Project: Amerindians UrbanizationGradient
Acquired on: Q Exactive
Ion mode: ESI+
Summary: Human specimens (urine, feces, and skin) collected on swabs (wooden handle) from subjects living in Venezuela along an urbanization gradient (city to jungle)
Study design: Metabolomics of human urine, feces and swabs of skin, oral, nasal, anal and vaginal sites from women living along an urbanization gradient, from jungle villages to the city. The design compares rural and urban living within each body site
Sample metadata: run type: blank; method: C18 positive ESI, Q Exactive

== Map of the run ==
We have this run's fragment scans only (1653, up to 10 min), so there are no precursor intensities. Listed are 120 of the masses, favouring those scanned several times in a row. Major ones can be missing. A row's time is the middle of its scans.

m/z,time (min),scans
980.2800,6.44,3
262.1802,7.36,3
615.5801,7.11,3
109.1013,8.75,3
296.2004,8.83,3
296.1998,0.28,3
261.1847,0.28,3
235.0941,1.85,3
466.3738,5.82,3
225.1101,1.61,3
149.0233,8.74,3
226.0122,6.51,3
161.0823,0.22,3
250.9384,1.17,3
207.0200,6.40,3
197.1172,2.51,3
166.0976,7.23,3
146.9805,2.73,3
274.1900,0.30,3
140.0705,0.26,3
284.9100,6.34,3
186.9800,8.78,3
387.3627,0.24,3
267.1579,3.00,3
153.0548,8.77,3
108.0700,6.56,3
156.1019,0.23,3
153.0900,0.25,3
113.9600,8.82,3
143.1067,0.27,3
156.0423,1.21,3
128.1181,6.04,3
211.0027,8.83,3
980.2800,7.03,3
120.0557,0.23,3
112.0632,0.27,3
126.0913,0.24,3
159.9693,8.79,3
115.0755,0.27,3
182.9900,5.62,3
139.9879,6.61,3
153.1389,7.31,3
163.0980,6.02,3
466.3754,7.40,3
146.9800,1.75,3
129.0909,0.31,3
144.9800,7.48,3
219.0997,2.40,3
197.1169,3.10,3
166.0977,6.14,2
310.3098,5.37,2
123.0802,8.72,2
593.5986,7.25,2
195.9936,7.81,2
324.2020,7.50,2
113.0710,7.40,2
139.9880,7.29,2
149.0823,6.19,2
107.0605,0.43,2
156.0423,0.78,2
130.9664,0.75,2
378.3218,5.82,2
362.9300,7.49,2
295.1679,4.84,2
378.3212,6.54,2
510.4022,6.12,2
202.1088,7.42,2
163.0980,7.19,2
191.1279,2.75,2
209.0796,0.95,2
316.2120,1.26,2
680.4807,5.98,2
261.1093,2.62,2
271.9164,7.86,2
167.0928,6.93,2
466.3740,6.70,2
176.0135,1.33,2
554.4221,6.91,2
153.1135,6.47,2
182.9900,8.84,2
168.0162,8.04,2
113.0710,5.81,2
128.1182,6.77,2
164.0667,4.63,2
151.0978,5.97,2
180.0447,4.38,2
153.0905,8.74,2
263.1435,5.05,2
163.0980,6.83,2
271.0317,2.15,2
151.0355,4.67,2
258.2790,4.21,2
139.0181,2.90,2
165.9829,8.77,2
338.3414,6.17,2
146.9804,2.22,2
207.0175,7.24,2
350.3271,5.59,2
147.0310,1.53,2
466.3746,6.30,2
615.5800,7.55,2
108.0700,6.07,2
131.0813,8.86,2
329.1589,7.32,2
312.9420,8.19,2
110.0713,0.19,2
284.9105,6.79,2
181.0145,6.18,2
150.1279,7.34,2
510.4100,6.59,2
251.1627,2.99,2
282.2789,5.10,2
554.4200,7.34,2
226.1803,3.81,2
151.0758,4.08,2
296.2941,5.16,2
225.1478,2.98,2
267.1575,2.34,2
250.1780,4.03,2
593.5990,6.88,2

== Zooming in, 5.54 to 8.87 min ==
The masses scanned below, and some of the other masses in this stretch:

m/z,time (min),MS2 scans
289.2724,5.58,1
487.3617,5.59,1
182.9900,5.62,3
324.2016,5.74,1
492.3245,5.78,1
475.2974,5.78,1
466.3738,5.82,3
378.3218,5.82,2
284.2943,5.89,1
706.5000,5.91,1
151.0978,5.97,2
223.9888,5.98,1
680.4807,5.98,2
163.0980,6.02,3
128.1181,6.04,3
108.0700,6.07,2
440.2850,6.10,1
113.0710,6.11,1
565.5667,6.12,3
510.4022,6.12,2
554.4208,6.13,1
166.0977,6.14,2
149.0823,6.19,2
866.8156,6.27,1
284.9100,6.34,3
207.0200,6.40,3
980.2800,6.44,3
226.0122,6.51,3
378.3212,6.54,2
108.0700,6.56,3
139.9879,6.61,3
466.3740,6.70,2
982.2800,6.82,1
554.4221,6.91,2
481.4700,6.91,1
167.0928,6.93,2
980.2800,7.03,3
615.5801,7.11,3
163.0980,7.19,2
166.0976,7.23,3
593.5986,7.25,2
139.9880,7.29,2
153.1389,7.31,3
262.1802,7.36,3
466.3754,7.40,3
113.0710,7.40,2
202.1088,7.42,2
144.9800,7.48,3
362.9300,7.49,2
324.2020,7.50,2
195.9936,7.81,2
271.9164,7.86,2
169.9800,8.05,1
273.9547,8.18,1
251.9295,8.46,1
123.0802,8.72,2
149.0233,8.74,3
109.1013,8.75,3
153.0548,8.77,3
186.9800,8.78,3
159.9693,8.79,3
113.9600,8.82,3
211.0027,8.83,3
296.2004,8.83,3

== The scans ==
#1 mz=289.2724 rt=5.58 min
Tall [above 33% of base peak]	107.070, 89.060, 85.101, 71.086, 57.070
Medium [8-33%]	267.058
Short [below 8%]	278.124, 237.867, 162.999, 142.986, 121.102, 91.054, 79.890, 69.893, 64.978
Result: C17H37O3+; most likely C17H36O3 as [M+H]+. No structure assigned. Class: Organooxygen compounds.
Peak assignments:
- 121.102 C9H13+
- 107.070 C4H11O3+
- 85.101 C6H13+
- 71.086 C5H11+
- 57.070 C4H9+
Structure candidates for C17H36O3 [M+H]+, most likely first:
- 2-(2-tridecoxyethoxy)ethanol, CCCCCCCCCCCCCOCCOCCO (27%)
- other (73%)

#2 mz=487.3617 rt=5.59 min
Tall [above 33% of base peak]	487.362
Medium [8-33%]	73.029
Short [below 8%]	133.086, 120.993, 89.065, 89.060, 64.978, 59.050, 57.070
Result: C25H52NaO7+; most likely C25H52O7 as [M+Na]+. No structure assigned. This ion alone may not settle the call.
Peak assignments:
- 487.362 C25H52NaO7+ (precursor)
- 73.029 C3H5O2+
- 59.050 C3H7O+
- 57.070 C4H9+

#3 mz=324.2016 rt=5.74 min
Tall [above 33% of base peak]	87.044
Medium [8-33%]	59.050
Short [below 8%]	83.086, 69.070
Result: C14H30NO7+; most likely C14H26O7 as [M+NH4]+. No structure assigned.
Peak assignments:
- 87.044 C4H7O2+
- 59.050 C3H7O+

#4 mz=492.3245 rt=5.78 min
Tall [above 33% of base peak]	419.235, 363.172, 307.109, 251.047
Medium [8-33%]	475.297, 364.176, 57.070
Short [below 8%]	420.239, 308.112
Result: Tentatively bis(2,4-ditert-butylphenyl) hydrogen phosphate, CC(C)(C)c1ccc(OP(=O)(O)Oc2ccc(C(C)(C)C)cc2C(C)(C)C)c(C(C)(C)C)c1 (C28H43O4P, [M+NH4]+).
Peak assignments:
- 475.297 C28H44O4P+
- 419.235 C24H36O4P+
- 363.172 C20H28O4P+
- 307.109 C16H20O4P+
- 251.047 C12H12O4P+
- 57.070 C4H9+
Structure candidates for C28H43O4P [M+NH4]+, most likely first:
- bis(2,4-ditert-butylphenyl) hydrogen phosphate, CC(C)(C)c1ccc(OP(=O)(O)Oc2ccc(C(C)(C)C)cc2C(C)(C)C)c(C(C)(C)C)c1 (64%)
- bis(2,6-ditert-butylphenyl) hydrogen phosphate, CC(C)(C)c1cccc(C(C)(C)C)c1OP(=O)(O)Oc1c(C(C)(C)C)cccc1C(C)(C)C (4%)
- bis(3,5-ditert-butylphenyl) hydrogen phosphate, CC(C)(C)c1cc(OP(=O)(O)Oc2cc(C(C)(C)C)cc(C(C)(C)C)c2)cc(C(C)(C)C)c1 (3%)
- other (29%)

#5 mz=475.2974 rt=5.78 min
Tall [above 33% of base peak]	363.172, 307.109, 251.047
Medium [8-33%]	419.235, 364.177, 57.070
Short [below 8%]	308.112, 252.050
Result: Appears at about the same time as scan 4, and the two masses fit one molecule, C28H43O4P, as [M+NH4]+ there and [M+H]+ here. That would make the ion C28H44O4P+.
Peak assignments:
- 419.235 C24H36O4P+
- 363.172 C20H28O4P+
- 307.109 C16H20O4P+
- 251.047 C12H12O4P+
- 57.070 C4H9+

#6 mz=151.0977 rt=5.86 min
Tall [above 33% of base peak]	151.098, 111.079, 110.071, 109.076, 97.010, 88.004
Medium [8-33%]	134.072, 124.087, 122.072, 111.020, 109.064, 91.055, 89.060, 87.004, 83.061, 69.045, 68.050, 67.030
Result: Composition C7H11N4+; not identified further.
Peak assignments:
- 151.098 C7H11N4+ (precursor)
- 134.072 C7H8N3+
- 124.087 C6H10N3+
- 122.072 C6H8N3+
- 110.071 C5H8N3+
- 109.076 C6H9N2+
- 109.064 C5H7N3+•
- 83.061 C4H7N2+
- 69.045 C3H5N2+
- 68.050 C4H6N+
- 67.030 C3H3N2+

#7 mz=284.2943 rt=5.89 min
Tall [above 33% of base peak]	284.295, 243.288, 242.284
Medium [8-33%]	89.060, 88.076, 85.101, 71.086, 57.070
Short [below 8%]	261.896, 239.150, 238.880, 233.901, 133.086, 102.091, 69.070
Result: Tentative composition C18H38NO+. Possibly formed in the source.
Peak assignments:
- 284.295 C18H38NO+ (precursor)
- 242.284 C16H36N+
- 102.091 C5H12NO+
- 88.076 C4H10NO+
- 85.101 C6H13+
- 71.086 C5H11+
- 57.070 C4H9+

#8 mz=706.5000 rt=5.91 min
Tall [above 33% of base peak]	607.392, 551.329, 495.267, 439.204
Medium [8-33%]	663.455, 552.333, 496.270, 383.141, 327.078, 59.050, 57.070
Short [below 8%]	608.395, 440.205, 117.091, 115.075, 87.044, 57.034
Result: Tentative composition C42H69NNaO6+. This ion alone may not settle the call.

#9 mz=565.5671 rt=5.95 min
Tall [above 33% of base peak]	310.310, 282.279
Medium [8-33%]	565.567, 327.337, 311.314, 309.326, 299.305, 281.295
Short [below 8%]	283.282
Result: Likely N-[2-(hexadecanoylamino)ethyl]octadecanamide, CCCCCCCCCCCCCCCCCC(=O)NCCNC(=O)CCCCCCCCCCCCCCC or a close isomer (C36H72N2O2, [M+H]+).
Peak assignments:
- 565.567 C36H73N2O2+ (precursor)
- 327.337 C20H43N2O+
- 310.310 C20H40NO+
- 309.326 C20H41N2+
- 299.305 C18H39N2O+
- 282.279 C18H36NO+
- 281.295 C18H37N2+

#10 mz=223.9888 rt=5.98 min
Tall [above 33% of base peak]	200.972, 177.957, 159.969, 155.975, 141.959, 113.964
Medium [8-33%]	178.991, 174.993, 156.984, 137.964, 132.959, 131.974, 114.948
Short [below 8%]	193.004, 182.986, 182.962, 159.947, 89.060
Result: Likely inorganic or metal-containing ion.

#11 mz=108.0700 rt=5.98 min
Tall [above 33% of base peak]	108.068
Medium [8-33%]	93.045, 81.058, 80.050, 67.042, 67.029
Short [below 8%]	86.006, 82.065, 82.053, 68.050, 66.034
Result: Low-mass fragments fit 93.045 C5H5N2+, 80.050 C5H6N+, 68.050 C4H6N+, 67.029 C3H3N2+, 66.034 C4H4N+.

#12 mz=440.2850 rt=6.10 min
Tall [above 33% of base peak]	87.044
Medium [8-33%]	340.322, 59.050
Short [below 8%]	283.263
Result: Ranked ion formulas (unconfirmed): C20H42NO9+, score 0.73. The first would be C20H38O9 as [M+NH4]+. Under C20H42NO9+: fragments: 283.263 C18H35O2+, 87.044 C4H7O2+, 59.050 C3H7O+.

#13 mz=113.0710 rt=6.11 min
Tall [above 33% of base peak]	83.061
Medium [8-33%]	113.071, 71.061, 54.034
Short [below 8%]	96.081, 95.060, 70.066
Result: C5H9N2O+; most likely C5H8N2O as [M+H]+. No structure assigned.
Peak assignments:
- 113.071 C5H9N2O+ (precursor)
- 95.060 C5H7N2+
- 83.061 C4H7N2+
- 71.061 C3H7N2+
- 70.066 C4H8N+
- 54.034 C3H4N+

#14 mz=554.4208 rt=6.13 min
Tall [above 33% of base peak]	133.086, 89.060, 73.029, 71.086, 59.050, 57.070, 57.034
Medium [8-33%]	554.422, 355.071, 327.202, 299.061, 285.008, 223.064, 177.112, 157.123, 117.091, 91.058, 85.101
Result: Low-mass fragments fit 157.123 C9H17O2+, 117.091 C6H13O2+, 89.060 C4H9O2+, 85.101 C6H13+, 73.029 C3H5O2+, 71.086 C5H11+, 59.050 C3H7O+, 57.070 C4H9+, 57.034 C3H5O+.

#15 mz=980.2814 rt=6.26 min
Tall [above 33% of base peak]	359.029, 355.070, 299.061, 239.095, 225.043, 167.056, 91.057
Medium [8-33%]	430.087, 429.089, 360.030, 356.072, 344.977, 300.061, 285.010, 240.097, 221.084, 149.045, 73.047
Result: Likely siloxane background ion.

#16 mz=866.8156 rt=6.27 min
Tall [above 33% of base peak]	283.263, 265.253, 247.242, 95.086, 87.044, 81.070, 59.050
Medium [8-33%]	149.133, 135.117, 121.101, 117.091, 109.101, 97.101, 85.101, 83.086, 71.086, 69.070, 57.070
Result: Tentative composition C54H108NO6+.
Peak assignments:
- 283.263 C18H35O2+
- 265.253 C18H33O+
- 247.242 C18H31+
- 149.133 C11H17+
- 135.117 C10H15+
- 121.101 C9H13+
- 117.091 C6H13O2+
- 109.101 C8H13+
- 97.101 C7H13+
- 95.086 C7H11+
- 87.044 C4H7O2+
- 85.101 C6H13+
- 83.086 C6H11+
- 81.070 C6H9+
- 71.086 C5H11+
- 69.070 C5H9+
- 59.050 C3H7O+
- 57.070 C4H9+

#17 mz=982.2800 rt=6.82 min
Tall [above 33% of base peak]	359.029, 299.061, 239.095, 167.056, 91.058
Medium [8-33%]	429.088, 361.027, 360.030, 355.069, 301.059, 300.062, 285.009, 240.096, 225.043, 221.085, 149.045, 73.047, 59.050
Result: Likely siloxane background ion.

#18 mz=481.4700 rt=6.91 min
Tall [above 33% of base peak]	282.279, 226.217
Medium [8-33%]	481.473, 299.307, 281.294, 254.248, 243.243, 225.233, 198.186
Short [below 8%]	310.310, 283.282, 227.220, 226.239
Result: C30H61N2O2+; most likely C30H60N2O2 as [M+H]+. No structure assigned.
Peak assignments:
- 481.473 C30H61N2O2+ (precursor)
- 310.310 C20H40NO+
- 299.307 C18H39N2O+
- 282.279 C18H36NO+
- 281.294 C18H37N2+
- 254.248 C16H32NO+
- 243.243 C14H31N2O+
- 226.217 C14H28NO+
- 225.233 C14H29N2+
- 198.186 C12H24NO+
Structure candidates for C30H60N2O2 [M+H]+, most likely first:
- CCCCCCCCCCCCCCCC(=O)NCCNC(=O)CCCCCCCCCCC (in silico) (18%)
- other (82%)

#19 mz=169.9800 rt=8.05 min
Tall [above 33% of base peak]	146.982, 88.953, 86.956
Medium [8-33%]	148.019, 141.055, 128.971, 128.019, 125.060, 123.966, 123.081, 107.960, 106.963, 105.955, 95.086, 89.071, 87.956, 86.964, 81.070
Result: Likely inorganic or metal-containing ion.

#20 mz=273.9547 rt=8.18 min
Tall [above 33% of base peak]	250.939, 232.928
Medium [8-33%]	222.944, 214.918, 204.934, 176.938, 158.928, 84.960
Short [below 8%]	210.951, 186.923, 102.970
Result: Likely inorganic or metal-containing ion.

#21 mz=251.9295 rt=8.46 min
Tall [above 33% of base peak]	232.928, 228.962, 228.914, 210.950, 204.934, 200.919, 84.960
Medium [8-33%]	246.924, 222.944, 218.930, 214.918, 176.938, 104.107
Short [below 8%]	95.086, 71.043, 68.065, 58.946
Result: Likely inorganic or metal-containing ion.

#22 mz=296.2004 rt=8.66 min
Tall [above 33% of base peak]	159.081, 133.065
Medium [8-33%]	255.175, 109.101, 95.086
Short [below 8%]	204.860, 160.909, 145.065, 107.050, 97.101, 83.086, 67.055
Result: Tentative composition C20H26NO+.
Peak assignments:
- 255.175 C18H23O+
- 159.081 C11H11O+
- 145.065 C10H9O+
- 133.065 C9H9O+
- 109.101 C8H13+
- 107.050 C7H7O+
- 97.101 C7H13+
- 95.086 C7H11+
- 83.086 C6H11+
- 67.055 C5H7+

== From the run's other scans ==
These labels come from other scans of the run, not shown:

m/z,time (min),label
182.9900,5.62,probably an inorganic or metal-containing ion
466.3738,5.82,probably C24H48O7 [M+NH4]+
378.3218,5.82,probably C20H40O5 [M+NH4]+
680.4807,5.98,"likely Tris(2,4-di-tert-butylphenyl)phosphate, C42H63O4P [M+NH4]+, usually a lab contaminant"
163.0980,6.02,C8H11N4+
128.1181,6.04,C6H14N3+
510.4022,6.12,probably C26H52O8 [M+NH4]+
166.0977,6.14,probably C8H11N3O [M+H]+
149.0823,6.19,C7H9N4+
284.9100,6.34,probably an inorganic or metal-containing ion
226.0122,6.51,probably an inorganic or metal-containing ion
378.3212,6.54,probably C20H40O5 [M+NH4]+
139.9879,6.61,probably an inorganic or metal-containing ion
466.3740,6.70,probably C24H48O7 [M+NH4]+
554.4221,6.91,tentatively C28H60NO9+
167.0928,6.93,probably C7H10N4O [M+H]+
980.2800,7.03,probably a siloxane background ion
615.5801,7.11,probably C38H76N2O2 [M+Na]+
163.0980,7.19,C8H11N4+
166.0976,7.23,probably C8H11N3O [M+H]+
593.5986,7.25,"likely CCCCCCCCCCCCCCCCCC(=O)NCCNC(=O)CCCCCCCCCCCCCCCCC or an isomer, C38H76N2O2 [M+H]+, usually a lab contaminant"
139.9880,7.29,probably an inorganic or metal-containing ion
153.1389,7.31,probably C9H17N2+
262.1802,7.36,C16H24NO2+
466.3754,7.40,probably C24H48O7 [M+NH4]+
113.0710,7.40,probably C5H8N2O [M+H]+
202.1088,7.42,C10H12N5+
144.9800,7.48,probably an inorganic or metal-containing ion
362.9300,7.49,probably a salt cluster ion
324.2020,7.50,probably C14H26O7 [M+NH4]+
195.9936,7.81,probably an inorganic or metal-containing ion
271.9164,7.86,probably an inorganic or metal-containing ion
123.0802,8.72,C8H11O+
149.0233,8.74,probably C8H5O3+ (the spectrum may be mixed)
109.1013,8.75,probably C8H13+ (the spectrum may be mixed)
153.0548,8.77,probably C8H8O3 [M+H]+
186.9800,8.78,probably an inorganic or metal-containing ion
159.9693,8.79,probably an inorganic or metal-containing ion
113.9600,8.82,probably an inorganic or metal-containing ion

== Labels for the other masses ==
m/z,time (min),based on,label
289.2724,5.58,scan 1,probably C17H36O3 [M+H]+
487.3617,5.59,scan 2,probably C25H52O7 [M+Na]+
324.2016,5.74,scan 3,probably C14H26O7 [M+NH4]+
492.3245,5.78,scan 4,"tentatively bis(2,4-ditert-butylphenyl) hydrogen phosphate, C28H43O4P [M+NH4]+, usually a lab contaminant"
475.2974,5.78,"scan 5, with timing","probably [M+H]+ of the molecule that gives 492.3245 (C28H43O4P), usually a lab contaminant"
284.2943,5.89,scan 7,tentatively C18H38NO+
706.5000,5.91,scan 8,tentatively C42H69NNaO6+
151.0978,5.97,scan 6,C7H11N4+
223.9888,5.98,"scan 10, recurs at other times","probably an inorganic or metal-containing ion (perhaps background, or a peak's tail)"
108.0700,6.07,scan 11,no label
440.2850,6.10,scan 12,no label
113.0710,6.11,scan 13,probably C5H8N2O [M+H]+
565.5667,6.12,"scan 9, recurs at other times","likely N-[2-(hexadecanoylamino)ethyl]octadecanamide or an isomer, C36H72N2O2 [M+H]+, usually a lab contaminant (perhaps background, or a peak's tail)"
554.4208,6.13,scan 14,no label
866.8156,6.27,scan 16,tentatively C54H108NO6+
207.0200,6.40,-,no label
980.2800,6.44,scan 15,probably a siloxane background ion
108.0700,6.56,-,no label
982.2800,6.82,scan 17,probably a siloxane background ion
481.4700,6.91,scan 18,probably C30H60N2O2 [M+H]+
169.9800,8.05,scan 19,probably an inorganic or metal-containing ion
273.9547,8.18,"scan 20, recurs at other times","probably an inorganic or metal-containing ion (perhaps background, or a peak's tail)"
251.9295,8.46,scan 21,probably an inorganic or metal-containing ion
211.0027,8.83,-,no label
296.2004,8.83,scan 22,tentatively C20H26NO+

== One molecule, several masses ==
- At 5.78 min, 2 masses probably come from one molecule, tentatively bis(2,4-ditert-butylphenyl) hydrogen phosphate (C28H43O4P), usually a lab contaminant: 492.3245 [M+NH4]+ and 475.2974 [M+H]+.